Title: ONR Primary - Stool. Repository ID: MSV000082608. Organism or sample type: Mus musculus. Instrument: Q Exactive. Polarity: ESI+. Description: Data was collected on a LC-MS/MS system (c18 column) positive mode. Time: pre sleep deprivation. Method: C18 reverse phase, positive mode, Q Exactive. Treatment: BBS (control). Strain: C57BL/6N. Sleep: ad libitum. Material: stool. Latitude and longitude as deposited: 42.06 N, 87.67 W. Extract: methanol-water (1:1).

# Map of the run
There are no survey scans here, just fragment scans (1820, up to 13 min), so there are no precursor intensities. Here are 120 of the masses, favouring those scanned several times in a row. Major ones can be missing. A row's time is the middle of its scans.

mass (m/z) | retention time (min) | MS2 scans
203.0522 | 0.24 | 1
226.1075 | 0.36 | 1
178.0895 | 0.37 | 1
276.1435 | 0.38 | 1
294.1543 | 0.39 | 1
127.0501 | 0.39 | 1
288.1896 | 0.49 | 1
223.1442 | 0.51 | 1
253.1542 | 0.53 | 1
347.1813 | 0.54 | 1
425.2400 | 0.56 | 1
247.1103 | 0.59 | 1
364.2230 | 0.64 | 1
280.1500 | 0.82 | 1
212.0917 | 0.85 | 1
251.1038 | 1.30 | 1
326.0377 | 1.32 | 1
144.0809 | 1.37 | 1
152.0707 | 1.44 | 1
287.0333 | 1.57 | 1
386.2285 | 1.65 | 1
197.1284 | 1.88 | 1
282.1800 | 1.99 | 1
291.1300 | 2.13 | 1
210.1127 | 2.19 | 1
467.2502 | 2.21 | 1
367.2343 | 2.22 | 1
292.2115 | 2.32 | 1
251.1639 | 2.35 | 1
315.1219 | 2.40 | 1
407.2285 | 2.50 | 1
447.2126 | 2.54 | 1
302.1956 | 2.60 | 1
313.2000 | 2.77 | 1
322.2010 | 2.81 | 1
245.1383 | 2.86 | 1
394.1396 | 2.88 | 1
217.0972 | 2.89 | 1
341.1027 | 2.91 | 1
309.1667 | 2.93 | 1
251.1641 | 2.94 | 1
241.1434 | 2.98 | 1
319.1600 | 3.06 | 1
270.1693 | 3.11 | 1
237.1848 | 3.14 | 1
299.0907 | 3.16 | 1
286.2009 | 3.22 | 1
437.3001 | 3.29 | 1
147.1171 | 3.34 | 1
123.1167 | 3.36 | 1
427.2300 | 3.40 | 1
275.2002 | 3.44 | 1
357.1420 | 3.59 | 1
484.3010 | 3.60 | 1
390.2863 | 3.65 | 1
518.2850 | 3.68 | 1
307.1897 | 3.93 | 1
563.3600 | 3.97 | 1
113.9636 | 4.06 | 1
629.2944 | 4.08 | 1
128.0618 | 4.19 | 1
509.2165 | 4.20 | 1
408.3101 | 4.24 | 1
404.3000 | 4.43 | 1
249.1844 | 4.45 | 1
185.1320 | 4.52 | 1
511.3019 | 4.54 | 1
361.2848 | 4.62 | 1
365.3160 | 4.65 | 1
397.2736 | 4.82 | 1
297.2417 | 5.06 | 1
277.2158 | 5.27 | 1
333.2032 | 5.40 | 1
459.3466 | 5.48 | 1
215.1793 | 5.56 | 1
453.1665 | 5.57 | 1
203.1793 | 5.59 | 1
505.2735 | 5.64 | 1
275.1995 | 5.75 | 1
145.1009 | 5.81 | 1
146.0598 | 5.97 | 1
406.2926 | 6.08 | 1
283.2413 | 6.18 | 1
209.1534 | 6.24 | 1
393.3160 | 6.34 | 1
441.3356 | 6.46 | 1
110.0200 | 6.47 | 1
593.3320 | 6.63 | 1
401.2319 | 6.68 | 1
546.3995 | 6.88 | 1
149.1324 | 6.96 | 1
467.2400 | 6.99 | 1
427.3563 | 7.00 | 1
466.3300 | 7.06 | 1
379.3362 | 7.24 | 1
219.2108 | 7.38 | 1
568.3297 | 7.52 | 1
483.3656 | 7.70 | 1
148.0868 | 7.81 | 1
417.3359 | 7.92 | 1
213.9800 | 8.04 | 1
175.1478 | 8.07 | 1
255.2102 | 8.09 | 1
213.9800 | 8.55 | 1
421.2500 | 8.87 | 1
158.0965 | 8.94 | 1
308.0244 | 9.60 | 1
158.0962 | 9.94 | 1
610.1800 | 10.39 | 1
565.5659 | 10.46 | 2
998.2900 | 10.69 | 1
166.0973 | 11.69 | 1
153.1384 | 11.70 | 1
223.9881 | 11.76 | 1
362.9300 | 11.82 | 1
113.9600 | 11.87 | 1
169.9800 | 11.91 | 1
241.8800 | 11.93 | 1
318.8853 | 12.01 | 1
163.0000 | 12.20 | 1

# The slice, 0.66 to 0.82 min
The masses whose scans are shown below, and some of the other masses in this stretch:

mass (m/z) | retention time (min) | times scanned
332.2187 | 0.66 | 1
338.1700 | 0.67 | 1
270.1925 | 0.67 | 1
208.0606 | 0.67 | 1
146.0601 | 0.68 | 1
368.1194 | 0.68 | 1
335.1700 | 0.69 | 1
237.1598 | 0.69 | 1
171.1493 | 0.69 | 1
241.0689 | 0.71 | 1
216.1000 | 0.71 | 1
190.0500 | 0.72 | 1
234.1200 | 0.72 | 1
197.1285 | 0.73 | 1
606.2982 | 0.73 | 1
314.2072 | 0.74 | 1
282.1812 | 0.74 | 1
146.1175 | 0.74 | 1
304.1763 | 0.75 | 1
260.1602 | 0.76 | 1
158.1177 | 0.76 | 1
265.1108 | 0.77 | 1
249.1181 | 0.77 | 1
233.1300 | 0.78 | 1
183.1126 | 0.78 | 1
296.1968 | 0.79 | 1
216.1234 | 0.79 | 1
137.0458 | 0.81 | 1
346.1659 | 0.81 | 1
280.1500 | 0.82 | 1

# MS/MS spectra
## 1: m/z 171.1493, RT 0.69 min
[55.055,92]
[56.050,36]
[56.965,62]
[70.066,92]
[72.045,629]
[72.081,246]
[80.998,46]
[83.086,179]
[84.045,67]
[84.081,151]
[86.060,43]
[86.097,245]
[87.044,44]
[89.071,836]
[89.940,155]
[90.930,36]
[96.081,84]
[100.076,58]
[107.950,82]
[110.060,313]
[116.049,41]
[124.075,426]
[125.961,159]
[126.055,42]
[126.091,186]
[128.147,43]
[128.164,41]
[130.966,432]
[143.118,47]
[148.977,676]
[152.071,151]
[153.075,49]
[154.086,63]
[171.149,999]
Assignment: [M+H]+ of C9H18N2O; best candidate, uncertain: 3-Cyclohexyl-1,1-dimethylurea, CN(C)C(=O)NC1CCCCC1. Estimated probability 0.54.
Chance of each structure for C9H18N2O [M+H]+:
3-Cyclohexyl-1,1-dimethylurea, CN(C)C(=O)NC1CCCCC1, p=54%
other, p=46%
Annotated peaks:
55.055 C4H7+ loss of C5H12N2O
56.050 C3H6N+ loss of C6H13NO
70.066 C4H8N+ loss of C5H11NO
72.045 C3H6NO+ loss of C6H13N
72.081 C4H10N+ loss of C5H9NO
83.086 C6H11+ loss of C3H8N2O
84.045 C4H6NO+ loss of C5H13N
84.081 C5H10N+ loss of C4H9NO
86.060 C4H8NO+ loss of C5H11N
86.097 C5H12N+ loss of C4H7NO
89.071 C3H9N2O+ loss of C6H10
96.081 C6H10N+ loss of C3H9NO
100.076 C5H10NO+ loss of C4H9N
126.091 C7H12NO+ loss of C2H7N
143.118 C7H15N2O+ loss of C2H4
171.149 C9H19N2O+ (precursor)

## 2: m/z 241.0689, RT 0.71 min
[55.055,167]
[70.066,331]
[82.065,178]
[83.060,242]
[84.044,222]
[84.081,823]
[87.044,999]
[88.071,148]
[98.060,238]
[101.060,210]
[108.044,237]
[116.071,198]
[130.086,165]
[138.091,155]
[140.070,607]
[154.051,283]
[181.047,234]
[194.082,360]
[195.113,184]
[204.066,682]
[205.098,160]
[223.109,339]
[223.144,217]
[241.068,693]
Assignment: Precursor loses C2H4O2 to 181.047. Low-mass fragments fit 108.044 C6H6NO+, 101.060 C5H9O2+, 98.060 C5H8NO+, 87.044 C4H7O2+, 84.044 C4H6NO+, 83.060 C4H7N2+, 82.065 C5H8N+, 70.066 C4H8N+, 55.055 C4H7+. Possible markers: 84.044 (glutamate or glutamine fragment), 70.066 (proline immonium).

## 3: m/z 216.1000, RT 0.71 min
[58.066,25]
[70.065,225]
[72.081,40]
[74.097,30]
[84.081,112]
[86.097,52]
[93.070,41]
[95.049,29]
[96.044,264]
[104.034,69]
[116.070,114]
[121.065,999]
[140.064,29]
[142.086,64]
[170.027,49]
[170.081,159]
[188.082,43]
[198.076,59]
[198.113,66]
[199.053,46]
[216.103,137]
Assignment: Low-mass fragments fit 142.086 C7H12NO2+, 121.065 C8H9O+, 116.070 C5H10NO2+, 96.044 C5H6NO+, 86.097 C5H12N+, 84.081 C5H10N+, 70.065 C4H8N+. Possible markers: 70.065 (proline immonium).

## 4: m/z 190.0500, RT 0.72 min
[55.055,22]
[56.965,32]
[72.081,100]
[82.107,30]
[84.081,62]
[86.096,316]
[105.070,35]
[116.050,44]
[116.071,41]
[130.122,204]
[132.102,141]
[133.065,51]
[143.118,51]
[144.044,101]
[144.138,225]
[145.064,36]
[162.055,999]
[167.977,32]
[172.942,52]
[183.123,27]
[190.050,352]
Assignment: [M+H]+ of C10H7NO3; best candidate, uncertain: Kynurenic acid, O=C(O)c1cc(=O)c2ccccc2[nH]1. Estimated probability 0.64. Likely class: Quinolines and derivatives.
Chance of each structure for C10H7NO3 [M+H]+:
Kynurenic acid, O=C(O)c1cc(=O)c2ccccc2[nH]1, p=64%
8-hydroxy-2-quinolinecarboxylic acid, O=C(O)c1ccc2cccc(O)c2n1, p=5%
3-Hydroxyquinoline-2-carboxylic acid, O=C(O)c1nc2ccccc2cc1O, p=3%
other, p=28%
Annotated peaks:
116.050 C8H6N+ loss of C2H2O3
144.044 C9H6NO+ loss of CH2O2
162.055 C9H8NO2+ loss of CO
190.050 C10H8NO3+ (precursor)

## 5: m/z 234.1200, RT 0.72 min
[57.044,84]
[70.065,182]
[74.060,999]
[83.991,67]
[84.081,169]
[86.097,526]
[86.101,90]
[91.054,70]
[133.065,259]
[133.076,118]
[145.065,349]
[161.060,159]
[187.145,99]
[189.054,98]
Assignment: Low-mass fragments fit 91.054 C7H7+, 86.097 C5H12N+, 84.081 C5H10N+, 74.060 C3H8NO+, 70.065 C4H8N+, 57.044 C2H5N2+. Possible markers: 86.097 (leucine or isoleucine immonium), 84.081 (lysine or pipecolate immonium), 70.065 (proline immonium).

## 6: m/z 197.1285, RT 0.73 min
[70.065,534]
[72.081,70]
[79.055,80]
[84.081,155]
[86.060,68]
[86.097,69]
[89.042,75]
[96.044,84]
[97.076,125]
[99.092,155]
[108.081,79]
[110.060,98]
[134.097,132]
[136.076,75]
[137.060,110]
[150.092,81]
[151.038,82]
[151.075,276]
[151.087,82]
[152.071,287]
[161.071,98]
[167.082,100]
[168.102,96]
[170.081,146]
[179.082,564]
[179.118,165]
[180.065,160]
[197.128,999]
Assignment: Tentative composition C10H17N2O2+. Estimated probability 0.63.
Annotated peaks:
70.065 C4H8N+ loss of C6H9NO2
72.081 C4H10N+ loss of C6H7NO2
79.055 C6H7+ loss of C4H10N2O2
84.081 C5H10N+ loss of C5H7NO2
86.060 C4H8NO+ loss of C6H9NO
86.097 C5H12N+ loss of C5H5NO2
96.044 C5H6NO+ loss of C5H11NO
97.076 C5H9N2+ loss of C5H8O2
99.092 C5H11N2+ loss of C5H6O2
108.081 C7H10N+ loss of C3H7NO2
110.060 C6H8NO+ loss of C4H9NO
134.097 C9H12N+ loss of CH5NO2
136.076 C8H10NO+ loss of C2H7NO
137.060 C8H9O2+ loss of C2H8N2
150.092 C9H12NO+ loss of CH5NO
151.075 C9H11O2+ loss of CH6N2
151.087 C8H11N2O+ loss of C2H6O
152.071 C8H10NO2+ loss of C2H7N
167.082 C8H11N2O2+ loss of C2H6
168.102 C9H14NO2+ loss of CH3N
179.118 C10H15N2O+ loss of H2O
197.128 C10H17N2O2+ (precursor)

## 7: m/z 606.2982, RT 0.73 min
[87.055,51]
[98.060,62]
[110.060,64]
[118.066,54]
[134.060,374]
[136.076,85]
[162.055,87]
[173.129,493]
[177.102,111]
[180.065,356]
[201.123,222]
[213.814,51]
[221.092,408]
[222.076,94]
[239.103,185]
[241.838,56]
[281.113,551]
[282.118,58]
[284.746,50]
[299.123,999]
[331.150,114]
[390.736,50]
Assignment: Low-mass fragments fit 136.076 C8H10NO+, 118.066 C8H8N+, 110.060 C6H8NO+, 98.060 C5H8NO+, 87.055 C3H7N2O+.

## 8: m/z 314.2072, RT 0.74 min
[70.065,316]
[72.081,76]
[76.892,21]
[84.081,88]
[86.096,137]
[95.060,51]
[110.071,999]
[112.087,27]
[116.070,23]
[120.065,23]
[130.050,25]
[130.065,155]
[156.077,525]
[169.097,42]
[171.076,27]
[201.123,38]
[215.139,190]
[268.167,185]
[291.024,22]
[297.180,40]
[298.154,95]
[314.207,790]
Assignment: Ion C15H28N3O4+, likely [M+H]+ of C15H27N3O4; structure open. This scan alone may not settle the call. Estimated probability 0.74.
Annotated peaks:
70.065 C4H8N+
72.081 C4H10N+
84.081 C5H10N+
86.096 C5H12N+
95.060 C5H7N2+
110.071 C5H8N3+
130.065 C9H8N+
156.077 C6H10N3O2+ loss of C9H18O2
169.097 C8H13N2O2+ loss of C7H15NO2
215.139 C10H19N2O3+ loss of C5H9NO
314.207 C15H28N3O4+ (precursor)

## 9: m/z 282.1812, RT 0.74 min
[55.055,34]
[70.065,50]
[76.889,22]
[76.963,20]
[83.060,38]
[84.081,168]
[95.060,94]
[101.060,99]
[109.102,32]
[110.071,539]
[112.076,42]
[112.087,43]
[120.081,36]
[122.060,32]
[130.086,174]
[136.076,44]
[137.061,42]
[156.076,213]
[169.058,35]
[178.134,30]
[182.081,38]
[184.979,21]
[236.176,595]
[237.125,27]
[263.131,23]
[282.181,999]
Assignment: [M+H]+ of C14H23N3O3; probably 3-(1H-imidazol-5-yl)-2-(octanoylamino)propanoic acid, CCCCCCCC(=O)NC(Cc1cnc[nH]1)C(=O)O or a near isomer. Estimated probability 0.78. Likely class: Carboxylic acids and derivatives.
Chance of each structure for C14H23N3O3 [M+H]+:
3-(1H-imidazol-5-yl)-2-(octanoylamino)propanoic acid, CCCCCCCC(=O)NC(Cc1cnc[nH]1)C(=O)O, p=21%
other, p=79%
Annotated peaks:
55.055 C4H7+
70.065 C4H8N+
83.060 C4H7N2+ loss of C10H17NO3
84.081 C5H10N+ loss of C9H14N2O3
95.060 C5H7N2+ loss of C9H17NO3
101.060 C5H9O2+ loss of C9H15N3O
109.102 C8H13+ loss of C6H11N3O3
110.071 C5H8N3+ loss of C9H16O3
112.087 C5H10N3+ loss of C9H14O3
120.081 C8H10N+ loss of C6H14N2O3
122.060 C7H8NO+ loss of C7H16N2O2
130.086 C6H12NO2+ loss of C8H12N2O
136.076 C8H10NO+ loss of C6H14N2O2
156.076 C6H10N3O2+ loss of C8H14O
178.134 C10H16N3+ loss of C4H8O3
182.081 C9H12NO3+ loss of C5H12N2
236.176 C13H22N3O+ loss of CH2O2
282.181 C14H24N3O3+ (precursor)

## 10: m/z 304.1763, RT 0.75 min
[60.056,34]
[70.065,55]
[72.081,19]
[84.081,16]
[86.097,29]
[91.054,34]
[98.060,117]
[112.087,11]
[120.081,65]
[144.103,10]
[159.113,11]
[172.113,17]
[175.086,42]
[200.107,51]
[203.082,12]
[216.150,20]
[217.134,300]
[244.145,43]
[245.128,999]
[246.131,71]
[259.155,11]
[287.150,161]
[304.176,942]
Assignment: [M+H]+ of C15H21N5O2; probably N=C(N)NCCCC1NC(=O)C(Cc2ccccc2)NC1=O or a near isomer. Estimated probability 0.76. Likely class: Carboxylic acids and derivatives.
Annotated peaks:
70.065 C4H8N+
98.060 C5H8NO+
120.081 C8H10N+ loss of C7H12N4O2
175.086 C10H11N2O+ loss of C5H11N3O
200.107 C13H14NO+ loss of C2H8N4O
217.134 C13H17N2O+ loss of C2H5N3O
244.145 C14H18N3O+ loss of CH4N2O
245.128 C14H17N2O2+ loss of CH5N3
287.150 C15H19N4O2+ loss of NH3
304.176 C15H22N5O2+ (precursor)

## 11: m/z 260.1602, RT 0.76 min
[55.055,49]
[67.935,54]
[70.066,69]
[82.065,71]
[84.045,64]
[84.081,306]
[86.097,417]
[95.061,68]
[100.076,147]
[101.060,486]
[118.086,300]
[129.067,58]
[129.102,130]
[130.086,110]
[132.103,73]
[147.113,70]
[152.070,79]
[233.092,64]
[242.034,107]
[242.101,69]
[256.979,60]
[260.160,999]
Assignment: The ion is C11H22N3O4+. Estimated probability 0.95.
Annotated peaks:
55.055 C4H7+
70.066 C4H8N+ loss of C7H14N2O4
82.065 C5H8N+ loss of C6H14N2O4
84.045 C4H6NO+ loss of C7H16N2O3
84.081 C5H10N+ loss of C6H12N2O4
86.097 C5H12N+ loss of C6H10N2O4
95.061 C5H7N2+ loss of C6H15NO4
100.076 C5H10NO+ loss of C6H12N2O3
101.060 C5H9O2+ loss of C6H13N3O2
118.086 C5H12NO2+ loss of C6H10N2O2
129.067 C5H9N2O2+ loss of C6H13NO2
129.102 C6H13N2O+ loss of C5H9NO3
130.086 C6H12NO2+ loss of C5H10N2O2
132.103 C6H14NO2+ loss of C5H8N2O2
147.113 C6H15N2O2+ loss of C5H7NO2
152.070 C8H10NO2+
260.160 C11H22N3O4+ (precursor)

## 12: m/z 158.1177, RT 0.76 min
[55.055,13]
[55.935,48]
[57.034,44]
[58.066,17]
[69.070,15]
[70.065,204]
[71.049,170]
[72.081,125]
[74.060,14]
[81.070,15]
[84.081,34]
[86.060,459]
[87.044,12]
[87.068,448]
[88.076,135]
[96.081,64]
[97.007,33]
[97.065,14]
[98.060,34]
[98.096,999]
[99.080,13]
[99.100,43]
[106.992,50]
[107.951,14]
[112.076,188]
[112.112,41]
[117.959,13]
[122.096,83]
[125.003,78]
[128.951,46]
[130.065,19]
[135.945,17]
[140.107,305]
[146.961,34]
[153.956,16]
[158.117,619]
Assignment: Ion C8H16NO2+, likely [M+H]+ of C8H15NO2; structure open. Estimated probability 0.76.
Annotated peaks:
57.034 C3H5O+ loss of C5H11NO
70.065 C4H8N+ loss of C4H8O2
71.049 C4H7O+ loss of C4H9NO
72.081 C4H10N+ loss of C4H6O2
86.060 C4H8NO+ loss of C4H8O
88.076 C4H10NO+ loss of C4H6O
96.081 C6H10N+ loss of C2H6O2
98.096 C6H12N+ loss of C2H4O2
112.076 C6H10NO+ loss of C2H6O
112.112 C7H14N+ loss of CH2O2
122.096 C8H12N+ loss of 2 H2O
140.107 C8H14NO+ loss of H2O
158.117 C8H16NO2+ (precursor)

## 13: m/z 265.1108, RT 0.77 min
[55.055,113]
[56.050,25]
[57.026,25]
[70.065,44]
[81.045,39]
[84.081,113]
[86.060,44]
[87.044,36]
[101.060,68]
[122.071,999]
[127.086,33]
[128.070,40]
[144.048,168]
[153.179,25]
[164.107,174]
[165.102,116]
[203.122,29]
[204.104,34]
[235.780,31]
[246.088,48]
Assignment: The ion is C12H17N4OS+. Estimated probability 0.99. Likely class: Diazines.
Annotated peaks:
55.055 C4H7+
70.065 C4H8N+ loss of C8H9N3OS
84.081 C5H10N+ loss of C7H7N3OS
86.060 C4H8NO+ loss of C8H9N3S
122.071 C6H8N3+ loss of C6H9NOS
144.048 C6H10NOS+ loss of C6H7N3
164.107 C10H14NO+ loss of C2H3N3S
165.102 C9H13N2O+ loss of C3H4N2S

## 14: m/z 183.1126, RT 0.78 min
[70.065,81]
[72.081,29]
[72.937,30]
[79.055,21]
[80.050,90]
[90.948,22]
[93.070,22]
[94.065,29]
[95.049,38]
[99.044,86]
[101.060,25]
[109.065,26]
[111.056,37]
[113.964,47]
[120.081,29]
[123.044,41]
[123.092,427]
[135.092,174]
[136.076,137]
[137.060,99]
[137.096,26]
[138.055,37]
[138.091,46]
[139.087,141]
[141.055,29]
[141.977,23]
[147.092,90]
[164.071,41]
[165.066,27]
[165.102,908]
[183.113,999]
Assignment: The ion is C9H15N2O2+. Estimated probability 0.95.
Annotated peaks:
70.065 C4H8N+ loss of C5H7NO2
80.050 C5H6N+ loss of C4H9NO2
95.049 C6H7O+ loss of C3H8N2O
99.044 C5H7O2+ loss of C4H8N2
111.056 C5H7N2O+ loss of C4H8O
123.044 C7H7O2+ loss of C2H8N2
123.092 C7H11N2+ loss of C2H4O2
135.092 C8H11N2+ loss of CH4O2
136.076 C8H10NO+ loss of CH5NO
137.060 C8H9O2+ loss of CH6N2
138.055 C7H8NO2+ loss of C2H7N
138.091 C8H12NO+ loss of CH3NO
139.087 C7H11N2O+ loss of C2H4O
147.092 C9H11N2+ loss of 2 H2O
165.102 C9H13N2O+ loss of H2O
183.113 C9H15N2O2+ (precursor)

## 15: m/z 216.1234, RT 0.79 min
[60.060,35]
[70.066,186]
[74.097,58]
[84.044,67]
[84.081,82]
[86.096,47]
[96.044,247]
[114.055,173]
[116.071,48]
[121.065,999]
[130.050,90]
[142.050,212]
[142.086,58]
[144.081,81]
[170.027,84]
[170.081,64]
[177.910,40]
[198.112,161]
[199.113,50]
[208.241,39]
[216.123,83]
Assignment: Ion C10H18NO4+, likely [M+H]+ of C10H17NO4; structure open. Estimated probability 0.82.
Annotated peaks:
70.066 C4H8N+ loss of C6H10O4
74.097 C4H12N+ loss of C6H6O4
84.044 C4H6NO+ loss of C6H12O3
84.081 C5H10N+ loss of C5H8O4
86.096 C5H12N+ loss of C5H6O4
96.044 C5H6NO+ loss of C5H12O3
114.055 C5H8NO2+ loss of C5H10O2
116.071 C5H10NO2+ loss of C5H8O2
121.065 C8H9O+
130.050 C5H8NO3+ loss of C5H10O
142.050 C6H8NO3+ loss of C4H10O
142.086 C7H12NO2+ loss of C3H6O2
144.081 C10H10N+
170.081 C8H12NO3+ loss of C2H6O
198.112 C10H16NO3+ loss of H2O
216.123 C10H18NO4+ (precursor)

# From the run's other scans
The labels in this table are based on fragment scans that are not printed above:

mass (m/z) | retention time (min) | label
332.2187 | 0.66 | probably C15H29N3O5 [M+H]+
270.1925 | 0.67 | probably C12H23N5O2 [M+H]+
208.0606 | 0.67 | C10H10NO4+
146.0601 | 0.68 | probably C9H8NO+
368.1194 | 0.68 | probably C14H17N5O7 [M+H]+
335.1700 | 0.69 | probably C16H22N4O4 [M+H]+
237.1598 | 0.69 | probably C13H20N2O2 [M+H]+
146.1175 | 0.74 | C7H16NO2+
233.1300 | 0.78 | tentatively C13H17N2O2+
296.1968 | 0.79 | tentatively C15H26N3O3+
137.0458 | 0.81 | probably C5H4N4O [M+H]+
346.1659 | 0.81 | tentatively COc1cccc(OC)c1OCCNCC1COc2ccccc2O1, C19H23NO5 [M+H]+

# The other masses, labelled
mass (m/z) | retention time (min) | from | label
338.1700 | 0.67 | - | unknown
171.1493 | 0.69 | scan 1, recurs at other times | tentatively 3-Cyclohexyl-1,1-dimethylurea, C9H18N2O [M+H]+ (perhaps background, or a peak's tail)
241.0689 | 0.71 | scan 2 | unknown
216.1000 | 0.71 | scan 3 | unknown
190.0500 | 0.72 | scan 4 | tentatively Kynurenic acid, C10H7NO3 [M+H]+
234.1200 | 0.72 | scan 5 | unknown
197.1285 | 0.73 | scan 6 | tentatively C10H17N2O2+
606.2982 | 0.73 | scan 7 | unknown
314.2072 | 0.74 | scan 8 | probably C15H27N3O4 [M+H]+
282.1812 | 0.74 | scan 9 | likely 3-(1H-imidazol-5-yl)-2-(octanoylamino)propanoic acid or an isomer, C14H23N3O3 [M+H]+
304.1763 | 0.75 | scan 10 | likely N=C(N)NCCCC1NC(=O)C(Cc2ccccc2)NC1=O or an isomer, C15H21N5O2 [M+H]+
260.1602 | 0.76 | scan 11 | C11H22N3O4+
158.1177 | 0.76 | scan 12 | probably C8H15NO2 [M+H]+
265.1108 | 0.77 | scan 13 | C12H17N4OS+
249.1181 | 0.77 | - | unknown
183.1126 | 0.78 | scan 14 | C9H15N2O2+
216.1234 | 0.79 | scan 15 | probably C10H17NO4 [M+H]+
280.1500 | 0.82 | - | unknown